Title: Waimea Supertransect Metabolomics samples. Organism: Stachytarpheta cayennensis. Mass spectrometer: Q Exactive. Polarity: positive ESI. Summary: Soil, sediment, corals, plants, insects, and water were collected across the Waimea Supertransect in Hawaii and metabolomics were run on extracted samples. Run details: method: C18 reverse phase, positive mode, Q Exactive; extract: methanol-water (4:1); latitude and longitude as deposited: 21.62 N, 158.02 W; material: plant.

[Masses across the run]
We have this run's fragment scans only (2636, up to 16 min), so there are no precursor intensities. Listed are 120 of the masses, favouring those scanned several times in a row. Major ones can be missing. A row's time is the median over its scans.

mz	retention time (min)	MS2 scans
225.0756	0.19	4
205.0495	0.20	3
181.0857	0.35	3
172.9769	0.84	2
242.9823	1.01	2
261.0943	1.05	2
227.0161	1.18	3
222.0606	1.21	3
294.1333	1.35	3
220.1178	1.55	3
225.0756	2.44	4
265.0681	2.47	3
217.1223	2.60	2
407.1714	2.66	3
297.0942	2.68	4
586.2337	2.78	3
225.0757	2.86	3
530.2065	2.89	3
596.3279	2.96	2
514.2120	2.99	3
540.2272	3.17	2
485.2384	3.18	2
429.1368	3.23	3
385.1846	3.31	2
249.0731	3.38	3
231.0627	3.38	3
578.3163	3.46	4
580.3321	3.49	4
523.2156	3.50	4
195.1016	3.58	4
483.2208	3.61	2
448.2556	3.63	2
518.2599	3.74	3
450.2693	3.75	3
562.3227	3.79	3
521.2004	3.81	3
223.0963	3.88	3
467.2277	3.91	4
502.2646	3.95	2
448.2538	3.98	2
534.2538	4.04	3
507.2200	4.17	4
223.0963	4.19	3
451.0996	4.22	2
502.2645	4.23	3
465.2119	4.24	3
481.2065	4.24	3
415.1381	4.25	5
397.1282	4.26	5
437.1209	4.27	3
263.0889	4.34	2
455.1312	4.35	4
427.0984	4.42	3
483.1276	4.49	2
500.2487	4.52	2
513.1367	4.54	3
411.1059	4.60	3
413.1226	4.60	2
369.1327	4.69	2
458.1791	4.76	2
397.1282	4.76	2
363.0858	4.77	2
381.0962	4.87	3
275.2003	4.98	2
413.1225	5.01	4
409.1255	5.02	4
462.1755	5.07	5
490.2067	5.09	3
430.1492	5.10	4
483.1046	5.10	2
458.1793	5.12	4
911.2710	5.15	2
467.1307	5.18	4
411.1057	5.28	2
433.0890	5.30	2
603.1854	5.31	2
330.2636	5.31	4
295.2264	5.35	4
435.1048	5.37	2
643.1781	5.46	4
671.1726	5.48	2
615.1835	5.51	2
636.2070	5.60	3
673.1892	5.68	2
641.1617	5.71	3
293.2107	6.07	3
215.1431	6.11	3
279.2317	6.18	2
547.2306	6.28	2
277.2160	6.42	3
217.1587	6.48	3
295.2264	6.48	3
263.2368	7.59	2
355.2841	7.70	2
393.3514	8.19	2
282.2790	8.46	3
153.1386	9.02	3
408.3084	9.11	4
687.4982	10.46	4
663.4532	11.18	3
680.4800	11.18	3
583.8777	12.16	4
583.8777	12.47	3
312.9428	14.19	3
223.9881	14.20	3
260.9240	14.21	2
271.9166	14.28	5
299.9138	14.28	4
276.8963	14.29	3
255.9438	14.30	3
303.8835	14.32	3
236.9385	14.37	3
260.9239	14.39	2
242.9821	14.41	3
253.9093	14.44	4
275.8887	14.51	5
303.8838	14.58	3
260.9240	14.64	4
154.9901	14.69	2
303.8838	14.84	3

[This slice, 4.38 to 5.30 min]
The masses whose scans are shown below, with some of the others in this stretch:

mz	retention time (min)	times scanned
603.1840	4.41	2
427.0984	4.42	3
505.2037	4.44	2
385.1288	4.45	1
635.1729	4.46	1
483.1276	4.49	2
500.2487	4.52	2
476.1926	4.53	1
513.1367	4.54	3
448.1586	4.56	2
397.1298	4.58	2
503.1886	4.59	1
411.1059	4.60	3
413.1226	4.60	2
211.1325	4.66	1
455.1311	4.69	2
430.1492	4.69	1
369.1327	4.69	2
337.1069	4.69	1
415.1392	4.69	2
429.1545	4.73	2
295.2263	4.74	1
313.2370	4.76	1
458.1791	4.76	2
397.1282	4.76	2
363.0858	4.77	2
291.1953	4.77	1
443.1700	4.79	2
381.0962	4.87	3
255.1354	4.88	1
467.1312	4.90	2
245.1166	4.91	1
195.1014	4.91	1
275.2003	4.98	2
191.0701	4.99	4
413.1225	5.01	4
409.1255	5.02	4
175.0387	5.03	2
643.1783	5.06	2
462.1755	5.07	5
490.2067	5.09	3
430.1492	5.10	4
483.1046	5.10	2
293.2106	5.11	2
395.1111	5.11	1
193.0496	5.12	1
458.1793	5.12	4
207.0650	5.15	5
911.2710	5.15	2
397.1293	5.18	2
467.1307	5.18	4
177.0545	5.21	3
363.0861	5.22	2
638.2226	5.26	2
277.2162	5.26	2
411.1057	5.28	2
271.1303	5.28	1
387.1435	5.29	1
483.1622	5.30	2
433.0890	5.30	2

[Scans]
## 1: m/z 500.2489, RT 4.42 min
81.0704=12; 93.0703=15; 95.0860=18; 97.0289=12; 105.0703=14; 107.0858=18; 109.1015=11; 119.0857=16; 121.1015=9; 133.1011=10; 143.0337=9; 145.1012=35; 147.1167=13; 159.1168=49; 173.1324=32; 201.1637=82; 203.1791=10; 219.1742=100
C24H38NO10+; most likely C24H34O10 as [M+NH4]+. No structure assigned. (p = 0.99).
Peak assignments:
219.1742: C15H23O+
203.1791: C15H23+
201.1637: C15H21+
173.1324: C13H17+
159.1168: C12H15+
147.1167: C11H15+
145.1012: C11H13+
143.0337: C6H7O4+
133.1011: C10H13+
121.1015: C9H13+
119.0857: C9H11+
109.1015: C8H13+
107.0858: C8H11+
105.0703: C8H9+
97.0289: C5H5O2+
95.0860: C7H11+
93.0703: C7H9+
81.0704: C6H9+

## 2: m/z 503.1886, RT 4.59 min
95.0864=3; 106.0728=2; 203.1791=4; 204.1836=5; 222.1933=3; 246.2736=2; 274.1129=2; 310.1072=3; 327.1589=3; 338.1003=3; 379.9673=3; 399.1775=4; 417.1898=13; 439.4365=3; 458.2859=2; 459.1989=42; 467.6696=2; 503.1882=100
Best ion formula, uncertain: C24H32NaO10+. (p = 0.77).
Peak assignments:
503.1882: precursor
459.1989: C23H32NaO8+ (loss of CO2)
417.1898: C21H30NaO7+ (loss of C3H2O3)
399.1775: C21H28NaO6+
327.1589: C20H23O4+
203.1791: C15H23+
95.0864: C7H11+

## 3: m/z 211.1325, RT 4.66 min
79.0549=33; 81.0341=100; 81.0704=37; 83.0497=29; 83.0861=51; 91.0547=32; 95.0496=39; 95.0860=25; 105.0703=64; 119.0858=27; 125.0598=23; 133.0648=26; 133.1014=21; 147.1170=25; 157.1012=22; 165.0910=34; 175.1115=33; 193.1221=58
The ion is C12H19O3+. (p = 1.00).
Peak assignments:
193.1221: C12H17O2+ (loss of H2O)
175.1115: C12H15O+ (loss of 2 H2O)
165.0910: C10H13O2+ (loss of C2H6O)
157.1012: C12H13+ (loss of 3 H2O)
147.1170: C11H15+ (loss of CH2O2 + H2O)
133.1014: C10H13+ (loss of C2H6O3)
133.0648: C9H9O+
125.0598: C7H9O2+ (loss of C5H10O)
119.0858: C9H11+ (loss of C3H8O3)
105.0703: C8H9+
95.0860: C7H11+
95.0496: C6H7O+
91.0547: C7H7+
83.0861: C6H11+
83.0497: C5H7O+
81.0704: C6H9+
81.0341: C5H5O+
79.0549: C6H7+

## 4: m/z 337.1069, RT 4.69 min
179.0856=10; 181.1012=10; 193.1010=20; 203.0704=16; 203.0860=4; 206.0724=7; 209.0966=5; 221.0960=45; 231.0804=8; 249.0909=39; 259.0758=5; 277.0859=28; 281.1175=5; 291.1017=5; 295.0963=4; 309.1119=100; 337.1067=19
Best ion formula, uncertain: C20H17O5+. (p = 0.66).
Peak assignments:
337.1067: precursor
309.1119: C19H17O4+ (loss of CO)
295.0963: C18H15O4+ (loss of C2H2O)
291.1017: C19H15O3+ (loss of CH2O2)
281.1175: C18H17O3+ (loss of C2O2)
277.0859: C18H13O3+ (loss of C2H4O2)
259.0758: C18H11O2+ (loss of C2H6O3)
249.0909: C17H13O2+ (loss of C3H4O3)
231.0804: C17H11O+
221.0960: C16H13O+
209.0966: C15H13O+
203.0860: C16H11+
203.0704: C12H11O3+
193.1010: C15H13+
181.1012: C14H13+
179.0856: C14H11+

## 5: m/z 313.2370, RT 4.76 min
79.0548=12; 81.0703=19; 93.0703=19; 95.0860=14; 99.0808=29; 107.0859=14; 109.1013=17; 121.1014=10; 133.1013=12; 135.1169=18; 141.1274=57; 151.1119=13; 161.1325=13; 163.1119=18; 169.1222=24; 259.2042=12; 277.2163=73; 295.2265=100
Level 3: related to FA 18:2;O, with +O (+15.9949 Da). Formula C18H32O4, [M+H]+. The formula is firmer than the structure.
Peak assignments:
295.2265: C18H31O3+ (loss of H2O)
277.2163: C18H29O2+ (loss of 2 H2O)
169.1222: C10H17O2+
163.1119: C11H15O+
161.1325: C12H17+
151.1119: C10H15O+
135.1169: C10H15+
133.1013: C10H13+
121.1014: C9H13+
109.1013: C8H13+
107.0859: C8H11+
99.0808: C6H11O+
95.0860: C7H11+
93.0703: C7H9+
81.0703: C6H9+
79.0548: C6H7+

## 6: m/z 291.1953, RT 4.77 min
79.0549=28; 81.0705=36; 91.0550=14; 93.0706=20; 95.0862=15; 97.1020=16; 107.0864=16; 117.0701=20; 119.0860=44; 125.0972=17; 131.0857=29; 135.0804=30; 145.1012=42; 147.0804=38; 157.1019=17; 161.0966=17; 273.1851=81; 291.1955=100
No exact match. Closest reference: FA 18:2;O3 ([M+H-2H2O]+ 293.2111), shifted by -2.0157 (-H2). That gives C18H27O3+. The formula is firmer than the structure.
Peak assignments:
291.1955: precursor
273.1851: C18H25O2+ (loss of H2O)
161.0966: C11H13O+
157.1019: C12H13+
147.0804: C10H11O+
145.1012: C11H13+
135.0804: C9H11O+
131.0857: C10H11+
125.0972: C8H13O+
119.0860: C9H11+
117.0701: C9H9+
107.0864: C8H11+
97.1020: C7H13+
95.0862: C7H11+
93.0706: C7H9+
91.0550: C7H7+
81.0705: C6H9+
79.0549: C6H7+

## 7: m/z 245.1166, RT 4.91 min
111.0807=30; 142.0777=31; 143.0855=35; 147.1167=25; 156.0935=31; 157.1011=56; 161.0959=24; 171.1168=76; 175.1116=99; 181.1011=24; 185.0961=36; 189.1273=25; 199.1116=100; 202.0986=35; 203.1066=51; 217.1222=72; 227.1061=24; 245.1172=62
The ion is C15H17O3+. (p = 1.00). Likely class: Prenol lipids.
Peak assignments:
245.1172: precursor
227.1061: C15H15O2+ (loss of H2O)
217.1222: C14H17O2+ (loss of CO)
203.1066: C13H15O2+ (loss of C2H2O)
202.0986: C13H14O2+•
199.1116: C14H15O+ (loss of CH2O2)
189.1273: C13H17O+ (loss of C2O2)
185.0961: C13H13O+ (loss of C2H4O2)
181.1011: C14H13+ (loss of CH2O2 + H2O)
175.1116: C12H15O+ (loss of C3H2O2)
171.1168: C13H15+ (loss of C2H2O3)
161.0959: C11H13O+ (loss of C4H4O2)
157.1011: C12H13+ (loss of C3H4O3)
156.0935: C12H12+•
147.1167: C11H15+ (loss of C4H2O3)
143.0855: C11H11+
142.0777: C11H10+•
111.0807: C7H11O+

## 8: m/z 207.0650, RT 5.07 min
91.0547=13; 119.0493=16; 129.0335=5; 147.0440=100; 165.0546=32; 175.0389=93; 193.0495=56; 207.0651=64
The ion is C11H11O4+. (p = 1.00).
Peak assignments:
207.0651: precursor
193.0495: C10H9O4+ (loss of CH2)
175.0389: C10H7O3+ (loss of CH4O)
165.0546: C9H9O3+ (loss of C2H2O)
147.0440: C9H7O2+ (loss of C2H4O2)
129.0335: C9H5O+ (loss of C2H6O3)
119.0493: C8H7O+ (loss of C3H4O3)
91.0547: C7H7+

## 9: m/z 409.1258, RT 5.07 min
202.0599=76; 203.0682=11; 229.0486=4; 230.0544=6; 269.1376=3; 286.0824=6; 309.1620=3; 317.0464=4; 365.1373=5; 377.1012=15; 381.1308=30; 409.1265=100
C21H22NaO7+; most likely C21H22O7 as [M+Na]+. No structure assigned. (p = 0.94).
Peak assignments:
409.1265: precursor
381.1308: C20H22NaO6+ (loss of CO)
377.1012: C20H18NaO6+ (loss of CH4O)
365.1373: C20H22NaO5+ (loss of CO2)
203.0682: C10H12NaO3+
202.0599: C10H11NaO3+•

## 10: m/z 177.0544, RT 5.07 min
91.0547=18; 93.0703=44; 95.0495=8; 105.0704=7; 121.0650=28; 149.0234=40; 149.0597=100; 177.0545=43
The ion is C10H9O3+. May be an in-source fragment. (p = 1.00).
Peak assignments:
177.0545: precursor
149.0597: C9H9O2+ (loss of CO)
149.0234: C8H5O3+ (loss of C2H4)
121.0650: C8H9O+ (loss of C2O2)
105.0704: C8H9+ (loss of C2O3)
95.0495: C6H7O+ (loss of C4H2O2)
93.0703: C7H9+ (loss of C3O3)
91.0547: C7H7+ (loss of C3H2O3)

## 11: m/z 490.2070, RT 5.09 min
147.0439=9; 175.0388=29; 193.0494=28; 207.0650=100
Best ion formula, uncertain: C25H32NO9+. (p = 0.51).
Peak assignments:
207.0650: C11H11O4+
193.0494: C10H9O4+
175.0388: C10H7O3+
147.0439: C9H7O2+

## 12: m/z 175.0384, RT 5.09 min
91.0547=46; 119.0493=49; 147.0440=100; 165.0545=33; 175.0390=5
The ion is C10H7O3+. (p = 1.00).
Peak assignments:
175.0390: precursor
147.0440: C9H7O2+ (loss of CO)
119.0493: C8H7O+ (loss of C2O2)
91.0547: C7H7+ (loss of C3O3)

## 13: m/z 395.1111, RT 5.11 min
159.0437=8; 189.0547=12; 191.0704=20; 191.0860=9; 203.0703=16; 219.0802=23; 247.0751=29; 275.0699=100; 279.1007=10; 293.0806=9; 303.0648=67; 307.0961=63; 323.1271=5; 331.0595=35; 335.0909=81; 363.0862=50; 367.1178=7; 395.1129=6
The ion is C22H19O7+. (p = 0.94).
Peak assignments:
395.1129: precursor
367.1178: C21H19O6+ (loss of CO)
363.0862: C21H15O6+ (loss of CH4O)
335.0909: C20H15O5+ (loss of C2H4O2)
307.0961: C19H15O4+ (loss of C3H4O3)
303.0648: C19H11O4+ (loss of C3H8O3)
293.0806: C18H13O4+
275.0699: C18H11O3+
247.0751: C17H11O2+
219.0802: C16H11O+
203.0703: C12H11O3+
191.0860: C15H11+
191.0704: C11H11O3+
189.0547: C11H9O3+
159.0437: C10H7O2+

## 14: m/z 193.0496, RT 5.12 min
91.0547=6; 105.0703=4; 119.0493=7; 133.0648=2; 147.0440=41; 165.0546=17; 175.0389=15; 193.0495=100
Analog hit: Pyrenocine A | CC=CC(=O)c1c(OC)cc(=O)oc1C | [M+H]+ | delta -16.0313 | -CH4. So [M+H]+ of C10H8O4. The formula is firmer than the structure.
Peak assignments:
193.0495: precursor
175.0389: C10H7O3+ (loss of H2O)
165.0546: C9H9O3+ (loss of CO)
147.0440: C9H7O2+ (loss of CH2O2)
119.0493: C8H7O+ (loss of C2H2O3)
105.0703: C8H9+ (loss of C2O4)
91.0547: C7H7+

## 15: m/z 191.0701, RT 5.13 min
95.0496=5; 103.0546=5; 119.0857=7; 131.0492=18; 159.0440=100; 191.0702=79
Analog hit: Sinapyl alcohol | COc1cc(C=CCO)cc(OC)c1O | [M+H-H2O]+ | delta -2.0157 | -H2. That gives C11H11O3+. The link is tentative.
Peak assignments:
191.0702: precursor
159.0440: C10H7O2+ (loss of CH4O)
131.0492: C9H7O+ (loss of C2H4O2)
119.0857: C9H11+ (loss of C2O3)
103.0546: C8H7+ (loss of C3H4O3)
95.0496: C6H7O+ (loss of C5H4O2)

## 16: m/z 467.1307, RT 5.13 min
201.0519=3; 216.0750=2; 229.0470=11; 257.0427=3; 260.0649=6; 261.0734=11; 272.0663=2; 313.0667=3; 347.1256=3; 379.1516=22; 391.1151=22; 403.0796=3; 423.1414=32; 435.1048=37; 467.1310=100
C23H24NaO9+; most likely C23H24O9 as [M+Na]+. No structure assigned. (p = 0.97).
Peak assignments:
467.1310: precursor
435.1048: C22H20NaO8+ (loss of CH4O)
423.1414: C22H24NaO7+ (loss of CO2)
391.1151: C21H20NaO6+ (loss of C2H4O3)
379.1516: C21H24NaO5+ (loss of C2O4)
347.1256: C20H20NaO4+
261.0734: C12H14NaO5+
257.0427: C12H10NaO5+
229.0470: C11H10NaO4+
201.0519: C10H10NaO3+

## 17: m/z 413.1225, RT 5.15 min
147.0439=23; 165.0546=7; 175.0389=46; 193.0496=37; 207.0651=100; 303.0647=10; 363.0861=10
Best ion formula, uncertain: C22H21O8+. (p = 0.59).
Peak assignments:
363.0861: C21H15O6+
303.0647: C19H11O4+
207.0651: C11H11O4+
193.0496: C10H9O4+
175.0389: C10H7O3+
165.0546: C9H9O3+
147.0439: C9H7O2+

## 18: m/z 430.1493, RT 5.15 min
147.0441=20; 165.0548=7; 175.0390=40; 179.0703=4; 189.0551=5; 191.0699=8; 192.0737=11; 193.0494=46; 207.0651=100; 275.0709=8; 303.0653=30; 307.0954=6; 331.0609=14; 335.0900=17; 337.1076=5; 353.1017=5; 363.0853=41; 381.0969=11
The ion is C22H24NO8+. (p = 0.95).
Peak assignments:
381.0969: C21H17O7+
353.1017: C20H17O6+ (loss of C2H7NO2)
337.1076: C20H17O5+ (loss of C2H7NO3)
331.0609: C20H11O5+
303.0653: C19H11O4+
207.0651: C11H11O4+
193.0494: C10H9O4+
191.0699: C11H11O3+
189.0551: C11H9O3+
179.0703: C10H11O3+
175.0390: C10H7O3+
165.0548: C9H9O3+
147.0441: C9H7O2+

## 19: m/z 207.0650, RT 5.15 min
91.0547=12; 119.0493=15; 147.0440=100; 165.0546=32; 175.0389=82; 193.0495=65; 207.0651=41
The ion is C11H11O4+. (p = 1.00).
Peak assignments:
207.0651: precursor
193.0495: C10H9O4+ (loss of CH2)
175.0389: C10H7O3+ (loss of CH4O)
165.0546: C9H9O3+ (loss of C2H2O)
147.0440: C9H7O2+ (loss of C2H4O2)
119.0493: C8H7O+ (loss of C3H4O3)
91.0547: C7H7+

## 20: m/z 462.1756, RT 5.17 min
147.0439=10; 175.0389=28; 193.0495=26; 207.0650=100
Best ion formula, uncertain: C23H28NO9+. (p = 0.80).
Peak assignments:
207.0650: C11H11O4+
193.0495: C10H9O4+
175.0389: C10H7O3+
147.0439: C9H7O2+

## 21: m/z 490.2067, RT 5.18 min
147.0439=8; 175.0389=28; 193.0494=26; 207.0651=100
Best ion formula, uncertain: C25H32NO9+. (p = 0.51).
Peak assignments:
207.0651: C11H11O4+
193.0494: C10H9O4+
175.0389: C10H7O3+
147.0439: C9H7O2+

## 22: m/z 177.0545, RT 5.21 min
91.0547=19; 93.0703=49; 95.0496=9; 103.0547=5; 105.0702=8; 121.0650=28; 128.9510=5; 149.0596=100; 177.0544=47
The ion is C10H9O3+. (p = 1.00).
Peak assignments:
177.0544: precursor
149.0596: C9H9O2+ (loss of CO)
121.0650: C8H9O+ (loss of C2O2)
105.0702: C8H9+ (loss of C2O3)
103.0547: C8H7+ (loss of C2H2O3)
95.0496: C6H7O+ (loss of C4H2O2)
93.0703: C7H9+ (loss of C3O3)
91.0547: C7H7+ (loss of C3H2O3)

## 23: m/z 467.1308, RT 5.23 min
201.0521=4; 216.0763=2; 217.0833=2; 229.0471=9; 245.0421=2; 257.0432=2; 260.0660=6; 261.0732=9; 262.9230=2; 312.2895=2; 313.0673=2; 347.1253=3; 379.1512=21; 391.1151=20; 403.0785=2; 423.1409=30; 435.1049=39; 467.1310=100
C23H24NaO9+; most likely C23H24O9 as [M+Na]+. No structure assigned. (p = 0.96).
Peak assignments:
467.1310: precursor
435.1049: C22H20NaO8+ (loss of CH4O)
423.1409: C22H24NaO7+ (loss of CO2)
391.1151: C21H20NaO6+ (loss of C2H4O3)
379.1512: C21H24NaO5+ (loss of C2O4)
347.1253: C20H20NaO4+
261.0732: C12H14NaO5+
260.0660: C12H13NaO5+•
257.0432: C12H10NaO5+
245.0421: C11H10NaO5+
229.0471: C11H10NaO4+
217.0833: C11H14NaO3+
201.0521: C10H10NaO3+

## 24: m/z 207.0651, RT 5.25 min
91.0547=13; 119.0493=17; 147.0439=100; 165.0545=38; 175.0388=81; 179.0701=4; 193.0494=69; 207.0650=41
The ion is C11H11O4+. (p = 1.00).
Peak assignments:
207.0650: precursor
193.0494: C10H9O4+ (loss of CH2)
179.0701: C10H11O3+ (loss of CO)
175.0388: C10H7O3+ (loss of CH4O)
165.0545: C9H9O3+ (loss of C2H2O)
147.0439: C9H7O2+ (loss of C2H4O2)
119.0493: C8H7O+ (loss of C3H4O3)
91.0547: C7H7+

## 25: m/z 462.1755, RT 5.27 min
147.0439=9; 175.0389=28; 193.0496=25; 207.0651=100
Best ion formula, uncertain: C23H28NO9+. (p = 0.80).
Peak assignments:
207.0651: C11H11O4+
193.0496: C10H9O4+
175.0389: C10H7O3+
147.0439: C9H7O2+

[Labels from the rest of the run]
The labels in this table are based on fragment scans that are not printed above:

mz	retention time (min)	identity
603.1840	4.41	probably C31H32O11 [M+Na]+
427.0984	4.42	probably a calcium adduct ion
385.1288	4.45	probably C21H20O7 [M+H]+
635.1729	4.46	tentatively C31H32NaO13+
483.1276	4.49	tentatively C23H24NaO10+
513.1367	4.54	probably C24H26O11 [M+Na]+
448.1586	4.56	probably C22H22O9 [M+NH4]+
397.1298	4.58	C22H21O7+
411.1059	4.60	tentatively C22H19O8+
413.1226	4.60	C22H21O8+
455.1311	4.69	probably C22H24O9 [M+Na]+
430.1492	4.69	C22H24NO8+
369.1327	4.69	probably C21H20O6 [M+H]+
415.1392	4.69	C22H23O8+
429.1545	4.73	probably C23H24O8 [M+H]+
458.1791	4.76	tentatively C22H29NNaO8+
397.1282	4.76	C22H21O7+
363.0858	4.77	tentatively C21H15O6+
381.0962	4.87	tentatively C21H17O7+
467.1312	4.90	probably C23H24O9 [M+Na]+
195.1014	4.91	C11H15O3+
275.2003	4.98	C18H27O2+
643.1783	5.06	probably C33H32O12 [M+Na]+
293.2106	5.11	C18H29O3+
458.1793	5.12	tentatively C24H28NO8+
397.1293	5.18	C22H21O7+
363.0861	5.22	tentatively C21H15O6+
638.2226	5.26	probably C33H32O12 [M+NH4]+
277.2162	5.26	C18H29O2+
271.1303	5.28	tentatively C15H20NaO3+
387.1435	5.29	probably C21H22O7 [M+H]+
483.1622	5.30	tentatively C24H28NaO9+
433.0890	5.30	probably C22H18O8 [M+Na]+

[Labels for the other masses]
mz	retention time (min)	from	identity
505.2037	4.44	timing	probably [M+Na]+ of the molecule that gives 500.2487 (C24H34O10)
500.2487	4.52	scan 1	probably C24H34O10 [M+NH4]+
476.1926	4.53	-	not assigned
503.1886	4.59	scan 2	tentatively C24H32NaO10+
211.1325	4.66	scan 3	C12H19O3+
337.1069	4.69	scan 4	tentatively C20H17O5+
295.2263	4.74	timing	probably [M+H-H2O]+ of the molecule that gives 313.2370 (C18H32O4)
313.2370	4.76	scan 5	probably C18H32O4 [M+H]+
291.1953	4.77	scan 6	C18H27O3+
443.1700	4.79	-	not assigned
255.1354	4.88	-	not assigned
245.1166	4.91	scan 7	C15H17O3+
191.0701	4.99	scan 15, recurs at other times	C11H11O3+ (perhaps background, or a peak's tail)
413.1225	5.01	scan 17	tentatively C22H21O8+
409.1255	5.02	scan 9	probably C21H22O7 [M+Na]+
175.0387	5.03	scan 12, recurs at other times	C10H7O3+ (perhaps background, or a peak's tail)
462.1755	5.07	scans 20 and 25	tentatively C23H28NO9+
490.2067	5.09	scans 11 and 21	tentatively C25H32NO9+
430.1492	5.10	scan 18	C22H24NO8+
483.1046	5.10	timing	probably [M+K]+ of the molecule that gives 467.1307 (C23H24O9)
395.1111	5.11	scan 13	C22H19O7+
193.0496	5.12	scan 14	probably C10H8O4 [M+H]+
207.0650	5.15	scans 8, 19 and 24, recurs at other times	C11H11O4+ (perhaps background, or a peak's tail)
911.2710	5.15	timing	probably [2M+Na]+ of the molecule that gives 467.1307 (C23H24O9)
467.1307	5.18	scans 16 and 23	probably C23H24O9 [M+Na]+
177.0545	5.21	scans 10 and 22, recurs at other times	C10H9O3+ (perhaps background, or a peak's tail)
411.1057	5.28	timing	probably [M+H]+ of the molecule that gives 433.0890 (C22H18O8)

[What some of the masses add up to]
- At 4.52 min, 2 masses probably come from one molecule, C24H34O10: 500.2487 [M+NH4]+ and 505.2037 [M+Na]+.
- At 4.76 min, 2 masses probably come from one molecule, C18H32O4: 313.2370 [M+H]+ and 295.2263 [M+H-H2O]+.
- At 5.18 min, 3 masses probably come from one molecule, C23H24O9: 467.1307 [M+Na]+, 483.1046 [M+K]+ and 911.2710 [2M+Na]+.
- At 5.30 min, 2 masses probably come from one molecule, C22H18O8: 433.0890 [M+Na]+ and 411.1057 [M+H]+.